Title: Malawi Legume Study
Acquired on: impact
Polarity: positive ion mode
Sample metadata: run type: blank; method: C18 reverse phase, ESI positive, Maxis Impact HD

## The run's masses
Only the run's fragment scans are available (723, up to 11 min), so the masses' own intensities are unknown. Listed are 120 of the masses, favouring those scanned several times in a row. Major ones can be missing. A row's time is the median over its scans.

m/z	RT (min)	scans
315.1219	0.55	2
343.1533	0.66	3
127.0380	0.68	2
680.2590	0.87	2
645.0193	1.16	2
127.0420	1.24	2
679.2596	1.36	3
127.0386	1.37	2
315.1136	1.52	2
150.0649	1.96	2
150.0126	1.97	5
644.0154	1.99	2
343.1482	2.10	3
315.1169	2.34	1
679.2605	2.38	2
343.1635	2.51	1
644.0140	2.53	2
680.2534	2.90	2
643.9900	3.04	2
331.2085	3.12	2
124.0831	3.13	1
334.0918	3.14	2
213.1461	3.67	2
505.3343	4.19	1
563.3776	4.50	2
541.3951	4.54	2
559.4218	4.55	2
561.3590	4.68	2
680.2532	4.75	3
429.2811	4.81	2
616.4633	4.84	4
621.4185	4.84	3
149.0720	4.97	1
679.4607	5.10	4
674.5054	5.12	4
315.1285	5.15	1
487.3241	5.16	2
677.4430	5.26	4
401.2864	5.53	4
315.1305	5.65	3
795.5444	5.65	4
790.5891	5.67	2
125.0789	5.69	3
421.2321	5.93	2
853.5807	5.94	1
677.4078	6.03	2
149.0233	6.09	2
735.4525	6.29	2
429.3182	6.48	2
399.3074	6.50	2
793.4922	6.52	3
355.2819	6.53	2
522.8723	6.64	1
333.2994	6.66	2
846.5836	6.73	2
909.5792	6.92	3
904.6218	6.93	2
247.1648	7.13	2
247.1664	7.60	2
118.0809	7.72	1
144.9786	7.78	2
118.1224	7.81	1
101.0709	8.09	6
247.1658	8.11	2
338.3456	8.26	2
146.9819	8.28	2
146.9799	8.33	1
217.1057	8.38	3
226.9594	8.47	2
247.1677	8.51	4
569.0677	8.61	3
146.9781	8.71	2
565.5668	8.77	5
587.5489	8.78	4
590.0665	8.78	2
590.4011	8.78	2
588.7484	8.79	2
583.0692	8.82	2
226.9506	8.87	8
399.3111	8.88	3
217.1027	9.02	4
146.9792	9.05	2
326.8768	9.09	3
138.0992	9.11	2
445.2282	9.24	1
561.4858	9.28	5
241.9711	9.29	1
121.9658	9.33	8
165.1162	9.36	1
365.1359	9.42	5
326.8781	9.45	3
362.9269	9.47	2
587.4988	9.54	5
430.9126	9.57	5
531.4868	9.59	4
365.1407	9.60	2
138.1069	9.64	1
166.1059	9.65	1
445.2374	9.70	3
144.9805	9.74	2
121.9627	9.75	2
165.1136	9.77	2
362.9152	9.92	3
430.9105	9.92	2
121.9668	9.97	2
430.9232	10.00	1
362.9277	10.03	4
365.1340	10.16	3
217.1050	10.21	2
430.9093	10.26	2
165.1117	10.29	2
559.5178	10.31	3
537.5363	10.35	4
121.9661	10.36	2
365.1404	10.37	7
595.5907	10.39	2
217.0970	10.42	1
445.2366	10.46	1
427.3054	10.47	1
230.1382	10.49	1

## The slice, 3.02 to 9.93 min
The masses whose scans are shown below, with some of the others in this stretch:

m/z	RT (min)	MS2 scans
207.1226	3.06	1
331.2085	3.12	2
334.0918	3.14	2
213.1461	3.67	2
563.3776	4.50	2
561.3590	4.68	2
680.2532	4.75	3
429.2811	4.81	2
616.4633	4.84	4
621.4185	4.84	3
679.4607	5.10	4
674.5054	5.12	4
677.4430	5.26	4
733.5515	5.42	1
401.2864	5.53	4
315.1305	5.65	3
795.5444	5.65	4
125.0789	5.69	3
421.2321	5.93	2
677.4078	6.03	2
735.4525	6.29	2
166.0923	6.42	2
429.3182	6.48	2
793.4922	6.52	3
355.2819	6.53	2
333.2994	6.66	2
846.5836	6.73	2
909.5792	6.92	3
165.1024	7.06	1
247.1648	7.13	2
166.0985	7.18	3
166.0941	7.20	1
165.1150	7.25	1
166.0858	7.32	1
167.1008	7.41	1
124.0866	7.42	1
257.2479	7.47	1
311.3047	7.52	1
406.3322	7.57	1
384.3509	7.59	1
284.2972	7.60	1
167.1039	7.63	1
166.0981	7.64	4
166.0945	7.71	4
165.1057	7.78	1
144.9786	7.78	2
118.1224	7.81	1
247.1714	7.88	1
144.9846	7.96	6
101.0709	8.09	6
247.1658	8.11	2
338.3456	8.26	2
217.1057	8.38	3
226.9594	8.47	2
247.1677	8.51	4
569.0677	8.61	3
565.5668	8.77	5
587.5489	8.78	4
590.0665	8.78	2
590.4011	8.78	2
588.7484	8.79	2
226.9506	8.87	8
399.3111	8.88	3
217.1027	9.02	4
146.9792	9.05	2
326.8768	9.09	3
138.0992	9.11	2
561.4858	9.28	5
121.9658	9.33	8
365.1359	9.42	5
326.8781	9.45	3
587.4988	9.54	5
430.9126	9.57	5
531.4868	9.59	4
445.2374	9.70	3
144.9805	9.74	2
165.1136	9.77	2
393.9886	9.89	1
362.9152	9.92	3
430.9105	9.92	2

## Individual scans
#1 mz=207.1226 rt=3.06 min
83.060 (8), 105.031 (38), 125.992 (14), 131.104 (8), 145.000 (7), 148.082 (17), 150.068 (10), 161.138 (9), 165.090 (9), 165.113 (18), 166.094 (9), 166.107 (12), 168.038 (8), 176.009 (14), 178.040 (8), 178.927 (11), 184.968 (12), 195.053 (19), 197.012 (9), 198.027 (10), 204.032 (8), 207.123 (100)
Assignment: Ion formula probably C10H15N4O+. The call may need more than this one scan.

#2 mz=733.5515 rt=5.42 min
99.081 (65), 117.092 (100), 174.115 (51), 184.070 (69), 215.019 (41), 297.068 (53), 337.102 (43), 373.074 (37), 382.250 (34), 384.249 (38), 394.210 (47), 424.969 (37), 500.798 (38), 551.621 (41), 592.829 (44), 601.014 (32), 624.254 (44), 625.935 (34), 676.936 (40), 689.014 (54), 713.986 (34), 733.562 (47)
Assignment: Ion formula probably C40H79NO8P+. What was isolated is the M+1 isotope of that ion.

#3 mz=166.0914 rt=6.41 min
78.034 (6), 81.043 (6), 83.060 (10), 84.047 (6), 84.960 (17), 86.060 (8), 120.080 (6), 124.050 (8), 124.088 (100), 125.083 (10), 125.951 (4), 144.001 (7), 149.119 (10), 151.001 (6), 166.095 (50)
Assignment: Unknown.

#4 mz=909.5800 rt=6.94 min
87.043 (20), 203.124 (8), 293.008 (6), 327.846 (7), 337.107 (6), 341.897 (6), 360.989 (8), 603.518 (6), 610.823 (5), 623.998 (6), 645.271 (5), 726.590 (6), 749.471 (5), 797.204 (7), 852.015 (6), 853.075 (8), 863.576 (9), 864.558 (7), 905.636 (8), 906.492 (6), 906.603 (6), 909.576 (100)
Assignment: Losses from the precursor: CH3NO to 864.558, CH2O2 to 863.576.

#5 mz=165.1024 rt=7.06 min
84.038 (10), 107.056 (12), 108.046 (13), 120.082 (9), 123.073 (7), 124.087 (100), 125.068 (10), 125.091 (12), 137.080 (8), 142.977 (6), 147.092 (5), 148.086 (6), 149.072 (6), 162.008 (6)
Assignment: Ion formula probably C9H13N2O+. The call may need more than this one scan. Much of the strong signal is not assigned to this ion.

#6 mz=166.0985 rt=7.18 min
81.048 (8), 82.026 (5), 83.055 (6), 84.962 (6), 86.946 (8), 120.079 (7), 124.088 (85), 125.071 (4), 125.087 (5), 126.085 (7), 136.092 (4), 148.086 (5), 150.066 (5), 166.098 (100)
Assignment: C8H12N3O+; most likely C8H11N3O as [M+H]+. No structure assigned. A better scan would help confirm this.
Ranked candidates for C8H11N3O [M+H]+: N-(2,5-dimethylpyrimidin-4-yl)acetamide, CC(=O)Nc1nc(C)ncc1C (in silico), p=6%; N-(2,6-dimethylpyrimidin-4-yl)acetamide, CC(=O)Nc1cc(C)nc(C)n1 (in silico), p=5%; N-(4,6-dimethylpyrimidin-2-yl)acetamide, CC(=O)Nc1nc(C)cc(C)n1, p=5%; other, p=84%
Peaks: m/z 166.098 precursor; m/z 150.066 C7H8N3O+ (loss of CH4); m/z 148.086 C8H10N3+ (loss of H2O); m/z 125.071 C6H9N2O+ (loss of C2H3N); m/z 124.088 C6H10N3+ (loss of C2H2O)

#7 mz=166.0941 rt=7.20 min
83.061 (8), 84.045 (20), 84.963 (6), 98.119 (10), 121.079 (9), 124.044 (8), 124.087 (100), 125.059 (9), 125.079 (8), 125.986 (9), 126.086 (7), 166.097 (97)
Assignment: By mass alone: 84.045 C4H6NO+, 83.061 C4H7N2+. Commonly read as 84.045 (glutamate or glutamine fragment), though other structures fit.

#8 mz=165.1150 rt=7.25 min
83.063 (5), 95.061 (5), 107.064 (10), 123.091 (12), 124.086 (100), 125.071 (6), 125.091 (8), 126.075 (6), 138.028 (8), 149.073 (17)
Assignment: Ion formula probably C8H13N4+.
Peaks: m/z 124.086 C6H10N3+ (loss of C2H3N); m/z 123.091 C7H11N2+ (loss of CH2N2); m/z 95.061 C5H7N2+ (loss of C3H6N2)

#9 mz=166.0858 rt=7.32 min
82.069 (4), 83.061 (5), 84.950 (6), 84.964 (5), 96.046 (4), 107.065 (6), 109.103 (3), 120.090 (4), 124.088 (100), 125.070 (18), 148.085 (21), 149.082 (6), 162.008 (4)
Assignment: Ion formula probably C9H12NO2+. A better scan would help confirm this.

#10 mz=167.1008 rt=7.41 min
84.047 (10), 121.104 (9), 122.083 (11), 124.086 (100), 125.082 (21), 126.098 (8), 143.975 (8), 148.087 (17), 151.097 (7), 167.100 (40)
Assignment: C8H12N3O+; most likely C8H11N3O as [M+H]+. No structure assigned. What was isolated is the M+1 isotope of that ion.

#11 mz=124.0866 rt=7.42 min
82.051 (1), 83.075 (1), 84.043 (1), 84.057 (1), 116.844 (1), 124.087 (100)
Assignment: Ion formula C6H10N3+; adduct and structure open. A better scan would help confirm this.

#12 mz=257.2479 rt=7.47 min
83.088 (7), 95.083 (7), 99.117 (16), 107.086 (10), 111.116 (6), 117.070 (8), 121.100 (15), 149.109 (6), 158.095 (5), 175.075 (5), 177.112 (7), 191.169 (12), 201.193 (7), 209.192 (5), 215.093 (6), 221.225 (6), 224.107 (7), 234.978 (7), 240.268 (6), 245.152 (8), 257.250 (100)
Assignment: Ion formula probably C16H33O2+.

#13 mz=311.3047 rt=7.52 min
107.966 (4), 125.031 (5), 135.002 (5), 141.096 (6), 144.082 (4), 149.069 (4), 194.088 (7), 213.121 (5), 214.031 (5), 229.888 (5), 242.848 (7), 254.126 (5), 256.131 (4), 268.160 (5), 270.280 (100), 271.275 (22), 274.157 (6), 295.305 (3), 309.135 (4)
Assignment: Ion formula probably C19H39N2O+. A better scan would help confirm this.
Peaks: m/z 271.275 C16H35N2O+ (loss of C3H4); m/z 270.280 C17H36NO+ (loss of C2H3N)

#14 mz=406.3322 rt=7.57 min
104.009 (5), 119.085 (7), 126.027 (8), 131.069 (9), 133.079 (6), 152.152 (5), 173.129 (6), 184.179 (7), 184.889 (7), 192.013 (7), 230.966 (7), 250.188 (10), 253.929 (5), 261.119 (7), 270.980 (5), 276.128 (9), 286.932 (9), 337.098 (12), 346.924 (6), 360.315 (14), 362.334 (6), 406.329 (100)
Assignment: Ion formula probably C25H44NO3+. A better scan would help confirm this.

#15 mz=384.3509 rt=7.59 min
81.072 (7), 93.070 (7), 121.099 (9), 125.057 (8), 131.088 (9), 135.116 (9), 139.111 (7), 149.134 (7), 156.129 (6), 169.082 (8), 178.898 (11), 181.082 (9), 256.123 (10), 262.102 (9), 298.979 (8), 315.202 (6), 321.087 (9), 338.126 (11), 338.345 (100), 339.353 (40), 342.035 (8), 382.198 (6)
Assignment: Ion formula C23H46NO3+; adduct and structure open. A better scan would help confirm this.

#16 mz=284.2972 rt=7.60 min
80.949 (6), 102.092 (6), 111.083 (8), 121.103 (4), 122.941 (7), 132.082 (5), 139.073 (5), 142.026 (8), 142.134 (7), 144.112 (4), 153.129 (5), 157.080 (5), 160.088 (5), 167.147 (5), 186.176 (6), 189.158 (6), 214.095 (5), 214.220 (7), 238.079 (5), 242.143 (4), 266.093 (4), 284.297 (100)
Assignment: Ion formula probably C18H38NO+. A better scan would help confirm this.

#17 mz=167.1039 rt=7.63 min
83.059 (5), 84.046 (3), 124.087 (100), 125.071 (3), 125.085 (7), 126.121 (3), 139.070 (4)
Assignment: Ion formula probably C6H11N6+.

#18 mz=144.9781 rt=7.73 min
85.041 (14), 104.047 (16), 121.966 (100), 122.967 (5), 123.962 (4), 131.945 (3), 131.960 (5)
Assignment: Reads as inorganic or metal-containing ion.

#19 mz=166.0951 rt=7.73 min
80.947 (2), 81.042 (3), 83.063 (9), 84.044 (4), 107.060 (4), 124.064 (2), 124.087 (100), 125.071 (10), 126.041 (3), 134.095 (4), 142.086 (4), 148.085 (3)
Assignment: Tentative formulas, best first: C6H13N3NaO+, score 0.10.

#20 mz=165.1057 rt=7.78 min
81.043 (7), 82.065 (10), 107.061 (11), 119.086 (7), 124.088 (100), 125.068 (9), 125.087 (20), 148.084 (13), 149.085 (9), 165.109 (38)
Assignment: No annotation.

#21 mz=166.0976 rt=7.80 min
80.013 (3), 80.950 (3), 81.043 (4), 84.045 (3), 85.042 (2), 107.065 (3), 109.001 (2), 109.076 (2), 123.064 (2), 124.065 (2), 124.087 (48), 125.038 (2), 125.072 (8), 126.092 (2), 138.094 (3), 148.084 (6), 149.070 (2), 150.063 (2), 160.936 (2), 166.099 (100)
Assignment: C8H12N3O+; most likely C8H11N3O as [M+H]+. No structure assigned. A better scan would help confirm this.
Ranked candidates for C8H11N3O [M+H]+: CC(=O)Nc1cnc(C)nc1C (in silico), p=5%; N-(2,5-dimethylpyrimidin-4-yl)acetamide, CC(=O)Nc1nc(C)ncc1C (in silico), p=5%; N-(4,6-dimethylpyrimidin-2-yl)acetamide, CC(=O)Nc1nc(C)cc(C)n1, p=4%; 1-(4,6-dimethyl-1,3,5-triazin-2-yl)propan-2-one, CC(=O)Cc1nc(C)nc(C)n1, p=4%; other, p=82%
Peaks: m/z 166.099 precursor; m/z 125.072 C6H9N2O+ (loss of C2H3N); m/z 124.087 C6H10N3+ (loss of C2H2O); m/z 84.045 C4H6NO+ (loss of C4H6N2); m/z 80.013 C4H2NO+ (loss of C4H10N2)

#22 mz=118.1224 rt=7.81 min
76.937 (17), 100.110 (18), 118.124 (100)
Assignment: Ion formula probably C6H16NO+. A better scan would help confirm this.

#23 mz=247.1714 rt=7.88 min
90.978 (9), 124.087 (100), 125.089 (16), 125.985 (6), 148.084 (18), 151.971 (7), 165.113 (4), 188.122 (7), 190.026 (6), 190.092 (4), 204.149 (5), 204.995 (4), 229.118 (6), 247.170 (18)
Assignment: Ion formula probably C16H23O2+. A better scan would help confirm this.

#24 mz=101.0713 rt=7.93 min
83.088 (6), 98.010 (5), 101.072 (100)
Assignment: Ion formula probably C4H9N2O+. A better scan would help confirm this.

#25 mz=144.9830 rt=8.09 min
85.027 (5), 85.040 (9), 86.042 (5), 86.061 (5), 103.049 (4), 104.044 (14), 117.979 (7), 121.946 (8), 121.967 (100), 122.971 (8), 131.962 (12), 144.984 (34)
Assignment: Reads as inorganic or metal-containing ion.

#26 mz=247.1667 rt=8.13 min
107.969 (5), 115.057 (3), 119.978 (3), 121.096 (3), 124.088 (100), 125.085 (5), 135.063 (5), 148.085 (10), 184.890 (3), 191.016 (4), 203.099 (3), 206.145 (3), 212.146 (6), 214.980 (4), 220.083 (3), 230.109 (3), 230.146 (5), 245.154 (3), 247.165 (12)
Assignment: Ion formula probably C12H19N6+. A better scan would help confirm this.
Peaks: m/z 247.165 precursor; m/z 124.088 C6H10N3+ (loss of C6H9N3)

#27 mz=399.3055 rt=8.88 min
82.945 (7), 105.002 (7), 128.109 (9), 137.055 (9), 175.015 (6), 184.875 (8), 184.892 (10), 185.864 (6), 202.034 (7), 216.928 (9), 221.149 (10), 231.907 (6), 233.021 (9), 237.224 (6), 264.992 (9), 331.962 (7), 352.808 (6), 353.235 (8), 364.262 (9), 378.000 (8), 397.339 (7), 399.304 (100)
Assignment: Ion formula probably C28H40Na+. This ion alone may not settle the call.

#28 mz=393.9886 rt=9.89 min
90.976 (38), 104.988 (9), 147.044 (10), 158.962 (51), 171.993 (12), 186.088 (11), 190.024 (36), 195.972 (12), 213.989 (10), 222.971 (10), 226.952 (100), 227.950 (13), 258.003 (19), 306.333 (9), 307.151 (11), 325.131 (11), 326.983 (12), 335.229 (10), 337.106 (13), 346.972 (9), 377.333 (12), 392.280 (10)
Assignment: Tentative formulas, best first: C10H15NNaO8P2S+, score 0.10.

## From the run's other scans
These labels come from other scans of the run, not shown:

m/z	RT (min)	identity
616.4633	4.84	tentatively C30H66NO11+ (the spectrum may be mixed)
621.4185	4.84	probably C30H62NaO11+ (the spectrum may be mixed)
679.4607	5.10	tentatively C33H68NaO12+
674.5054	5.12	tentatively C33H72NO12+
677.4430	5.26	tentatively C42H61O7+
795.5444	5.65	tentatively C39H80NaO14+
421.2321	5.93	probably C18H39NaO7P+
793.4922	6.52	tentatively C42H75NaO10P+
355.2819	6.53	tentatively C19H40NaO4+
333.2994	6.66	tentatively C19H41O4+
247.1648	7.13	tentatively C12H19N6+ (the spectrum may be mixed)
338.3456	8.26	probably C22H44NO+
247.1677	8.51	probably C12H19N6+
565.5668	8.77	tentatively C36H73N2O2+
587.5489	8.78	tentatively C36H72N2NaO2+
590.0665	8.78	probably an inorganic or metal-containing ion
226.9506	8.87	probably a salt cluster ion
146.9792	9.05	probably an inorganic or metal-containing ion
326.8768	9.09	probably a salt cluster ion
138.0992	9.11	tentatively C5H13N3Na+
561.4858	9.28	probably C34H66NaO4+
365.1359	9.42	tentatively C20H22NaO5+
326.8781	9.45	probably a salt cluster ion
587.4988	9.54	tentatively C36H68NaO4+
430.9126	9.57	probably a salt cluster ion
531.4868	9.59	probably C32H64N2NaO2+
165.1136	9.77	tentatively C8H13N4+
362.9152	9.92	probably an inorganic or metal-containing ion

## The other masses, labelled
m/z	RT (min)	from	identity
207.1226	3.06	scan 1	tentatively C10H15N4O+
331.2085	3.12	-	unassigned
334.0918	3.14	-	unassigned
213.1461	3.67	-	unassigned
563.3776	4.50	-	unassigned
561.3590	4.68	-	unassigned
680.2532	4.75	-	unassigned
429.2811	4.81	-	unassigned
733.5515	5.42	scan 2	perhaps an isotope peak of C40H79NO8P+
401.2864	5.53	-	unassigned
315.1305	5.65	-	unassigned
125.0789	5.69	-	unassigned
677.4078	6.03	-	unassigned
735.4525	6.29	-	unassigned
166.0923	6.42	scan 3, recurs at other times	unassigned (perhaps background, or a peak's tail)
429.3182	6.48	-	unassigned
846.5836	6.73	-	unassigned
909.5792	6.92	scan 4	unassigned
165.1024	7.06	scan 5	tentatively C9H13N2O+ (the spectrum may be mixed)
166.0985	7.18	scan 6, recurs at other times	probably C8H11N3O [M+H]+ (perhaps background, or a peak's tail)
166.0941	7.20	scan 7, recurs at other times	unassigned (perhaps background, or a peak's tail)
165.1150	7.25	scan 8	tentatively C8H13N4+
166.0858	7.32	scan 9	tentatively C9H12NO2+
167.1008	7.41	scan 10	perhaps an isotope peak of C8H12N3O+
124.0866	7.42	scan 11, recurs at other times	probably C6H10N3+ (perhaps background, or a peak's tail)
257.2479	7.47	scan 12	tentatively C16H33O2+
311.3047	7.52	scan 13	tentatively C19H39N2O+
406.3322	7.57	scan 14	tentatively C25H44NO3+
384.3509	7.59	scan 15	probably C23H46NO3+
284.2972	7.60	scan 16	tentatively C18H38NO+
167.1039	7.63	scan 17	tentatively C6H11N6+
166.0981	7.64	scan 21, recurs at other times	probably C8H11N3O [M+H]+ (perhaps background, or a peak's tail)
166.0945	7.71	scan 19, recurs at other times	unassigned (perhaps background, or a peak's tail)
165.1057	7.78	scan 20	unassigned
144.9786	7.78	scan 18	probably an inorganic or metal-containing ion
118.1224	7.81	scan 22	tentatively C6H16NO+
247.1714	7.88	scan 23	tentatively C16H23O2+
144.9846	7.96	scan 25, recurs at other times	probably an inorganic or metal-containing ion (perhaps background, or a peak's tail)
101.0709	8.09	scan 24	tentatively C4H9N2O+
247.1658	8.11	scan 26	tentatively C12H19N6+
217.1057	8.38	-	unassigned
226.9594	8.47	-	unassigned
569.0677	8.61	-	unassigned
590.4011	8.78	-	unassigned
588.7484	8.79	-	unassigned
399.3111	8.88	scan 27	tentatively C28H40Na+
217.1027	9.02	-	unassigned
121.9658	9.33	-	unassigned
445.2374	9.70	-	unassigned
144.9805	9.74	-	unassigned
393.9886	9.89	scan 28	unassigned
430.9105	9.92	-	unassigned